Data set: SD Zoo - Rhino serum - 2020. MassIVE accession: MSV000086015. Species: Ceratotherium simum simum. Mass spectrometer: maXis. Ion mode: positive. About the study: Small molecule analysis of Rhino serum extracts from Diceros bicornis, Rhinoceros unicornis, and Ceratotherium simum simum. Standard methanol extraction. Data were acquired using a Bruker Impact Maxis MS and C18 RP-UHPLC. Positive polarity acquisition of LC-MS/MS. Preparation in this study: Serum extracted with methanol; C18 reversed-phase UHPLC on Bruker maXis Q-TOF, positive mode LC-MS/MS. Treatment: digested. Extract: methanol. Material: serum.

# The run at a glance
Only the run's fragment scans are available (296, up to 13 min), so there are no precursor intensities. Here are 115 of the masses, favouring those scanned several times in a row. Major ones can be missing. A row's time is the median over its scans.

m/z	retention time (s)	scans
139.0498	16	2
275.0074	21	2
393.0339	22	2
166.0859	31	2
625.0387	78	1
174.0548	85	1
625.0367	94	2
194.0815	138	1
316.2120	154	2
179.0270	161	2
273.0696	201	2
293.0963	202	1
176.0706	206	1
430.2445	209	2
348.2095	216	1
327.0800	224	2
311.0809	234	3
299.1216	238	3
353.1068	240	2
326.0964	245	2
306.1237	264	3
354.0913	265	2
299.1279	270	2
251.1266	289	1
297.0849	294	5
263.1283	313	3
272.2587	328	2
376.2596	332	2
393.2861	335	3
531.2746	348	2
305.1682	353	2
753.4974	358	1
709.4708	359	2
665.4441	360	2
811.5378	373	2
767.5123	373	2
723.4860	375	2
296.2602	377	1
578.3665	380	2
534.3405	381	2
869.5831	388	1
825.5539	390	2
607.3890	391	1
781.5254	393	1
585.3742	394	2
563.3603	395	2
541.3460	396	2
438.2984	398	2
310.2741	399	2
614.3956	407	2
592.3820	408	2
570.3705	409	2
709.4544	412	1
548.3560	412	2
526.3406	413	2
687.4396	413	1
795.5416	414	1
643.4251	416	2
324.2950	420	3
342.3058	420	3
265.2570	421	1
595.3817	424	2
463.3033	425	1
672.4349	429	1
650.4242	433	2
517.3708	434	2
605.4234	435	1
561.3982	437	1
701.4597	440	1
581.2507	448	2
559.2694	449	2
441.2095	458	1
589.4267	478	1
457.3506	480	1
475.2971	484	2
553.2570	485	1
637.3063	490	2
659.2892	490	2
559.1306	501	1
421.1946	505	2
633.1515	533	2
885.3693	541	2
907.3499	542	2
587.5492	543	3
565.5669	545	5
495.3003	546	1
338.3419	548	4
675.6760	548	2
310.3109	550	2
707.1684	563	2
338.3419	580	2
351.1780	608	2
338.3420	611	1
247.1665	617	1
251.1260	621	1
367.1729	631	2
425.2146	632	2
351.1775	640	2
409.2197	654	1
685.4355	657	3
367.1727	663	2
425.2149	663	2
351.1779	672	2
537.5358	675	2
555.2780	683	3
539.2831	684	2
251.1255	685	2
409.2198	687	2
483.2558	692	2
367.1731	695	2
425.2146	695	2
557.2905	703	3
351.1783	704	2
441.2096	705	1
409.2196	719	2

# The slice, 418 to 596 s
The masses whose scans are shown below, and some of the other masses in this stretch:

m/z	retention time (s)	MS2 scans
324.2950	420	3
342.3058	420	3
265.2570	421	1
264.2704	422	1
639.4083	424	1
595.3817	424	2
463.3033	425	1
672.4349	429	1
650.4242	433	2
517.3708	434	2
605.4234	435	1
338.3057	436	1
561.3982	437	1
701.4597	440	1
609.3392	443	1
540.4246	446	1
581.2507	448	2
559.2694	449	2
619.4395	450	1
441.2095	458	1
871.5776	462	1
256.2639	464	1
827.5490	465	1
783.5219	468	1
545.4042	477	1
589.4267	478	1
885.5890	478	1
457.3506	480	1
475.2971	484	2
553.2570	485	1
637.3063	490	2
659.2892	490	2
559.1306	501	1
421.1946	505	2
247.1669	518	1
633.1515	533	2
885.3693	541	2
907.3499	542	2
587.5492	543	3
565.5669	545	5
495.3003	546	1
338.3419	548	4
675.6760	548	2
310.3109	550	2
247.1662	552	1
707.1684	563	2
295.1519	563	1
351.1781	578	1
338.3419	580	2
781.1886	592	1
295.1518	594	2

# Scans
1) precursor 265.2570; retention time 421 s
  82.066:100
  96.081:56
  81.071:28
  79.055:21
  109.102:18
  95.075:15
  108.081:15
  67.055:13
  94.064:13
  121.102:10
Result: No annotation.

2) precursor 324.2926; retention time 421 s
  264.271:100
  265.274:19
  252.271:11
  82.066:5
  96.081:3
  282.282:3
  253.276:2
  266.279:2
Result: Precursor loses C2H4O2 to 264.271. By mass alone: 82.066 C5H8N+.

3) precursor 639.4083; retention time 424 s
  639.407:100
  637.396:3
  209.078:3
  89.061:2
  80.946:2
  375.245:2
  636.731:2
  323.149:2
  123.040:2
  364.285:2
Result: Tentative composition C33H60NaO10+. This scan alone may not settle the call.

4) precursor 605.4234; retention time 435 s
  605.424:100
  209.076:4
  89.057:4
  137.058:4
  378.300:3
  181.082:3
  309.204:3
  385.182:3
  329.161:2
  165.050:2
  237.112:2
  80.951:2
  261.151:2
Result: Tentative composition C30H62NaO10+. This scan alone may not settle the call.

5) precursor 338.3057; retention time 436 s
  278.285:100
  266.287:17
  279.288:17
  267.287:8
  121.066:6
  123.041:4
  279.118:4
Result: Precursor loses C2H4O2 to 278.285. Candidate ion formulas, none certain: C21H40NO2+ 0.37.

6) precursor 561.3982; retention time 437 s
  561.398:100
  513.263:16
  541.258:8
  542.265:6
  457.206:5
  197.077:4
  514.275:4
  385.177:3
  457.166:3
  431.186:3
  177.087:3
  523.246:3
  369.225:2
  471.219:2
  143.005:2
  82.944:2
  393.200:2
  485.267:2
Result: Tentative composition C28H58NaO9+.

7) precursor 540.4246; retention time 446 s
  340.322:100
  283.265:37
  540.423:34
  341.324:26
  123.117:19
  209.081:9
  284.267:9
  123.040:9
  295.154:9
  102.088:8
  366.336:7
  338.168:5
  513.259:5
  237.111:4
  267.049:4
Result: Peaks explained: 366.336 C23H44NO2+, 340.322 C21H42NO2+, 295.154 C16H23O5+, 237.111 C13H17O4+, 209.081 C11H13O4+, 123.117 C9H15+. C31H58NO6+; most likely C31H57NO6 as [M+H]+. No structure assigned. Estimated probability 0.80.
Candidates for C31H57NO6 [M+H]+, with the chance of each:
  CCCCCCCCCCCCCCCC(=O)OCCN1C(C)(C)CC(OC(=O)CCC(=O)O)CC1(C)C (in silico), p=0.23
  something else, p=0.77

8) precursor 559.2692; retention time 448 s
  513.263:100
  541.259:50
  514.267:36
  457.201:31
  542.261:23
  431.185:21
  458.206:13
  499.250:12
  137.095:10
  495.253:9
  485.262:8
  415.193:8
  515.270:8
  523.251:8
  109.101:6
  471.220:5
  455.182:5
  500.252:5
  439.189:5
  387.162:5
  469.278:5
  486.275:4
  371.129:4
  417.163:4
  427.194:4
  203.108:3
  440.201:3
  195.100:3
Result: Precursor loses H2O to 541.259, CH2O2 to 513.263. Assigned ions: 541.259 C34H37O6+, 513.263 C33H37O5+. Tentative composition C34H39O7+. Estimated probability 0.53.
Candidates for C34H38O7 [M+H]+, with the chance of each:
  CC1(C)CCCC2(C)C3=CC(=O)C(=O)C(=C4C(=O)C5C(C)(C)CCCC5(C)c5cc(O)c(O)cc54)C3=C(O)C(O)=C12, p=0.22
  CC(=O)C1=C(O)C2(O)C(=O)C3=C(O)c4c(O)ccc(-c5ccc(C(C)C)cc5)c4CC3(C)CC2(C)C(C(C)C)C1=O, p=0.06
  something else, p=0.72

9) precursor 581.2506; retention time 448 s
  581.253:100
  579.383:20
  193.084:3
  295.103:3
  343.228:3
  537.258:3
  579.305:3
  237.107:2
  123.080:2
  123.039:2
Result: Precursor loses CO2 to 537.258. By mass alone: 123.080 C8H11O+.

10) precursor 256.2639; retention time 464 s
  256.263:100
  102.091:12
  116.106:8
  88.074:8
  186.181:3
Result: Peaks explained: 116.106 C6H14NO+, 102.091 C5H12NO+. Tentatively amylamine-C11:0, CCCCCCCCCCC(=O)NCCCCC or a related isomer (C16H33NO, [M+H]+). Estimated probability 0.64.
Candidates for C16H33NO [M+H]+, with the chance of each:
  amylamine-C11:0, CCCCCCCCCCC(=O)NCCCCC, p=0.35
  Palmitamide, CCCCCCCCCCCCCCCC(N)=O, p=0.05
  N-tetradecylacetamide, CCCCCCCCCCCCCCNC(C)=O, p=0.05
  something else, p=0.55

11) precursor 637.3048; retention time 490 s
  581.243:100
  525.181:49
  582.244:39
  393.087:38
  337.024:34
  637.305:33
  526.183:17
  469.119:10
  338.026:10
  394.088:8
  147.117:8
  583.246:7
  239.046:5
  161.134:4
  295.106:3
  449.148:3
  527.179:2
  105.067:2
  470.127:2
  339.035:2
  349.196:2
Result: Fragments: 581.243 C29H43O8P2+, 525.181 C25H35O8P2+. Tentative composition C33H51O8P2+. Estimated probability 0.58.
Candidates for C33H50O8P2 [M+H]+, with the chance of each:
  CC(C)(C)c1ccc(OP2(=O)OCC3(CO2)COP(=O)(Oc2ccc(C(C)(C)C)cc2C(C)(C)C)OC3)c(C(C)(C)C)c1, p=0.47
  something else, p=0.53

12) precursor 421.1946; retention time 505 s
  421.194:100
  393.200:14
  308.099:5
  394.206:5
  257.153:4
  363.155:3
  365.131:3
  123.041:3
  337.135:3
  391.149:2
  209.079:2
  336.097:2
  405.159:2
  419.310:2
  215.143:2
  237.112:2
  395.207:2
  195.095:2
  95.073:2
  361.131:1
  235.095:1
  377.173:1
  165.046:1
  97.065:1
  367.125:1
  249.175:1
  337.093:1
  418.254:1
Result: Precursor loses CO to 393.200, C4H8 to 365.131. By mass alone: 97.065 C6H9O+.

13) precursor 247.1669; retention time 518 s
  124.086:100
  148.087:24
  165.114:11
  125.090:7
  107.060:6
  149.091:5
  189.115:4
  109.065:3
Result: Tentative composition C12H19N6+. Estimated probability 0.74.

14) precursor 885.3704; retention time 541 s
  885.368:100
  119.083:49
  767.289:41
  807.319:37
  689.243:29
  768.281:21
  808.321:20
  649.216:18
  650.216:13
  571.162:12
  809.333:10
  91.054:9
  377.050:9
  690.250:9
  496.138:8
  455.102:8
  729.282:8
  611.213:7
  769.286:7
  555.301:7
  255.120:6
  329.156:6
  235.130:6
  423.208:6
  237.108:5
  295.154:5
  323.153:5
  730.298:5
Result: Precursor loses C6H6 to 807.319. Tentative composition C53H59O8P2+. Estimated probability 0.68.

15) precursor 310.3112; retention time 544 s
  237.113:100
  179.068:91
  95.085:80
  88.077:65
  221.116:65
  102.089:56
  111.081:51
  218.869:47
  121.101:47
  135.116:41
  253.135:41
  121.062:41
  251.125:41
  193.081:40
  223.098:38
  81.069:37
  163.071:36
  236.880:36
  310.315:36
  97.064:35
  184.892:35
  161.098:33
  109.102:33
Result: Tentative composition C20H40NO+. This scan alone may not settle the call. Much of the strong signal is not assigned to this ion.

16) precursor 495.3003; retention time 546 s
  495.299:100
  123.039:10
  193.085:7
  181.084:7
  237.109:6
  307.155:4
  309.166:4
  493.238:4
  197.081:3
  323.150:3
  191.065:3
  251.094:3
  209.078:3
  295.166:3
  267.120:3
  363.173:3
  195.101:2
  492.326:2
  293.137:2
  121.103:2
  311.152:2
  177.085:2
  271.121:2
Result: Tentative composition C29H45NaO3P+. This ion alone may not settle the call.

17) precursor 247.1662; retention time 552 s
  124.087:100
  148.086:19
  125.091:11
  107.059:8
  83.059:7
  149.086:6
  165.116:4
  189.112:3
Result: Tentative composition C12H19N6+. Estimated probability 0.74.

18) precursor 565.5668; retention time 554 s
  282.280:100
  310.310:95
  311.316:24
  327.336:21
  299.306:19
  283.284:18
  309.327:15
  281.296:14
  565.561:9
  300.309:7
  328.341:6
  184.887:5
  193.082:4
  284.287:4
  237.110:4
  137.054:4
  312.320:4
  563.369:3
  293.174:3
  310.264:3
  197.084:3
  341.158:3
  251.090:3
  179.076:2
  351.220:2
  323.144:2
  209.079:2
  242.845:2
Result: Ion formula C36H73N2O2+; adduct and structure open. This scan alone may not settle the call.

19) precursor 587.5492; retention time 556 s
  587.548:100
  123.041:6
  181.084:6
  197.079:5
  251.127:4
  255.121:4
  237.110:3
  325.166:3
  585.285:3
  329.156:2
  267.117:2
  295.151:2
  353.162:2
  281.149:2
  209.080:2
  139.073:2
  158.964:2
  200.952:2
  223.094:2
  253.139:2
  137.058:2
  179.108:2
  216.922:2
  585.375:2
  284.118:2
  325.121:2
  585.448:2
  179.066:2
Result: Ion formula C36H72N2NaO2+; adduct and structure open. This ion alone may not settle the call.

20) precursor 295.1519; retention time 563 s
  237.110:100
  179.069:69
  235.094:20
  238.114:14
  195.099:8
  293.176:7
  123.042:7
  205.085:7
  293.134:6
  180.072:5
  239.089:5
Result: Fragments: 237.110 C11H18NaO4+, 235.094 C11H16NaO4+. Tentative composition C14H24NaO5+. Estimated probability 0.80.
Candidates for C14H24O5 [M+Na]+, with the chance of each:
  1,2-bis[(4S)-2,2-dimethyl-1,3-dioxolan-4-yl]but-3-en-2-ol, C=CC(O)(CC1COC(C)(C)O1)C1COC(C)(C)O1, p=0.16
  something else, p=0.84

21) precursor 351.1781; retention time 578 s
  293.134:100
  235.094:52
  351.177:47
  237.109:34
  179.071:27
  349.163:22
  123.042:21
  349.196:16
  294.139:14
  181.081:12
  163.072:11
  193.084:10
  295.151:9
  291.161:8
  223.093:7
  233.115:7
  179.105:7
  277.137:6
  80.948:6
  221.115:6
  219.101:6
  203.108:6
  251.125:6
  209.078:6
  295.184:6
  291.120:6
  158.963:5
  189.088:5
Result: Assigned product ions: 293.134 C14H22NaO5+, 235.094 C11H16NaO4+. C17H28NaO6+; most likely C17H28O6 as [M+Na]+. No structure assigned. Estimated probability 0.83.

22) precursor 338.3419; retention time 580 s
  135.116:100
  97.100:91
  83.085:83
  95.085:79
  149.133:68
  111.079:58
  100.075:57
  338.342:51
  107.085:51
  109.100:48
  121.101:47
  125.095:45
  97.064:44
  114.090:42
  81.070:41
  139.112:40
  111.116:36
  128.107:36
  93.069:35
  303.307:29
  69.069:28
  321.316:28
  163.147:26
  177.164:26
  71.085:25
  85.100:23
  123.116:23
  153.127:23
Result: Assigned ions: 135.116 C10H15+, 97.100 C7H13+. C22H44NO+; most likely C22H43NO as [M+H]+. No structure assigned. Estimated probability 0.96. Likely class: Fatty Acyls.

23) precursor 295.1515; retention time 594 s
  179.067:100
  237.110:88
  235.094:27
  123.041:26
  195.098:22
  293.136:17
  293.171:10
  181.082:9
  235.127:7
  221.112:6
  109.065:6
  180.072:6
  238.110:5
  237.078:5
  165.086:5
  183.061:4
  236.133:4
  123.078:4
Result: Fragment formulas: 235.094 C11H16NaO4+, 195.098 C9H16NaO3+, 181.082 C8H14NaO3+, 179.067 C8H12NaO3+, 123.041 C5H8NaO2+, 109.065 C7H9O+. Tentative composition C14H24NaO5+. Estimated probability 0.80.
Candidates for C14H24O5 [M+Na]+, with the chance of each:
  1,2-bis[(4S)-2,2-dimethyl-1,3-dioxolan-4-yl]but-3-en-2-ol, C=CC(O)(CC1COC(C)(C)O1)C1COC(C)(C)O1, p=0.16
  something else, p=0.84

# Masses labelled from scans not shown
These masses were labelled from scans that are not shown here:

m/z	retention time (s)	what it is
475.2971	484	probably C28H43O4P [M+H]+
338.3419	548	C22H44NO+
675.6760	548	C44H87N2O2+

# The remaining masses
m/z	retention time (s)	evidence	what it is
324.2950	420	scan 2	unknown
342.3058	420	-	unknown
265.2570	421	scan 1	unknown
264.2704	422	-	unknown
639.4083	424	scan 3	tentatively C33H60NaO10+
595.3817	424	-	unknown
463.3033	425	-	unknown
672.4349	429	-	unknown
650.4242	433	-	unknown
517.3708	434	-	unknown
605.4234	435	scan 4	tentatively C30H62NaO10+
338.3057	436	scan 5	unknown
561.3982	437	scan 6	tentatively C28H58NaO9+
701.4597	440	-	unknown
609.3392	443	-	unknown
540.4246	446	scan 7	probably C31H57NO6 [M+H]+
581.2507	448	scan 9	unknown
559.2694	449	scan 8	tentatively C34H39O7+
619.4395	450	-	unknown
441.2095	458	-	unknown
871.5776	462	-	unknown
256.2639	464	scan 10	tentatively amylamine-C11:0 or an isomer, C16H33NO [M+H]+
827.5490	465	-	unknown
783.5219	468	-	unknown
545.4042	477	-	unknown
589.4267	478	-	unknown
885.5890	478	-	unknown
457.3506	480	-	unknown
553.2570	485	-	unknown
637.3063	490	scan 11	tentatively C33H51O8P2+
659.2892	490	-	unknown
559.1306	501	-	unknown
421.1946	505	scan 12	unknown
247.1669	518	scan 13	tentatively C12H19N6+
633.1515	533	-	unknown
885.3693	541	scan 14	tentatively C53H59O8P2+
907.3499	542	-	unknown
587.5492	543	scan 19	probably C36H72N2NaO2+
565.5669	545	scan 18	probably C36H73N2O2+
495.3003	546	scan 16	tentatively C29H45NaO3P+
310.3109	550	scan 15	tentatively C20H40NO+ (the spectrum may be mixed)
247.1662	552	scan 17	tentatively C12H19N6+
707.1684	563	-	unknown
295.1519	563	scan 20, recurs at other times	tentatively C14H24NaO5+ (perhaps background, or a peak's tail)
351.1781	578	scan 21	probably C17H28O6 [M+Na]+
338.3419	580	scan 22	probably C22H43NO [M+H]+
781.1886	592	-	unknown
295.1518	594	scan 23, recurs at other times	tentatively C14H24NaO5+ (perhaps background, or a peak's tail)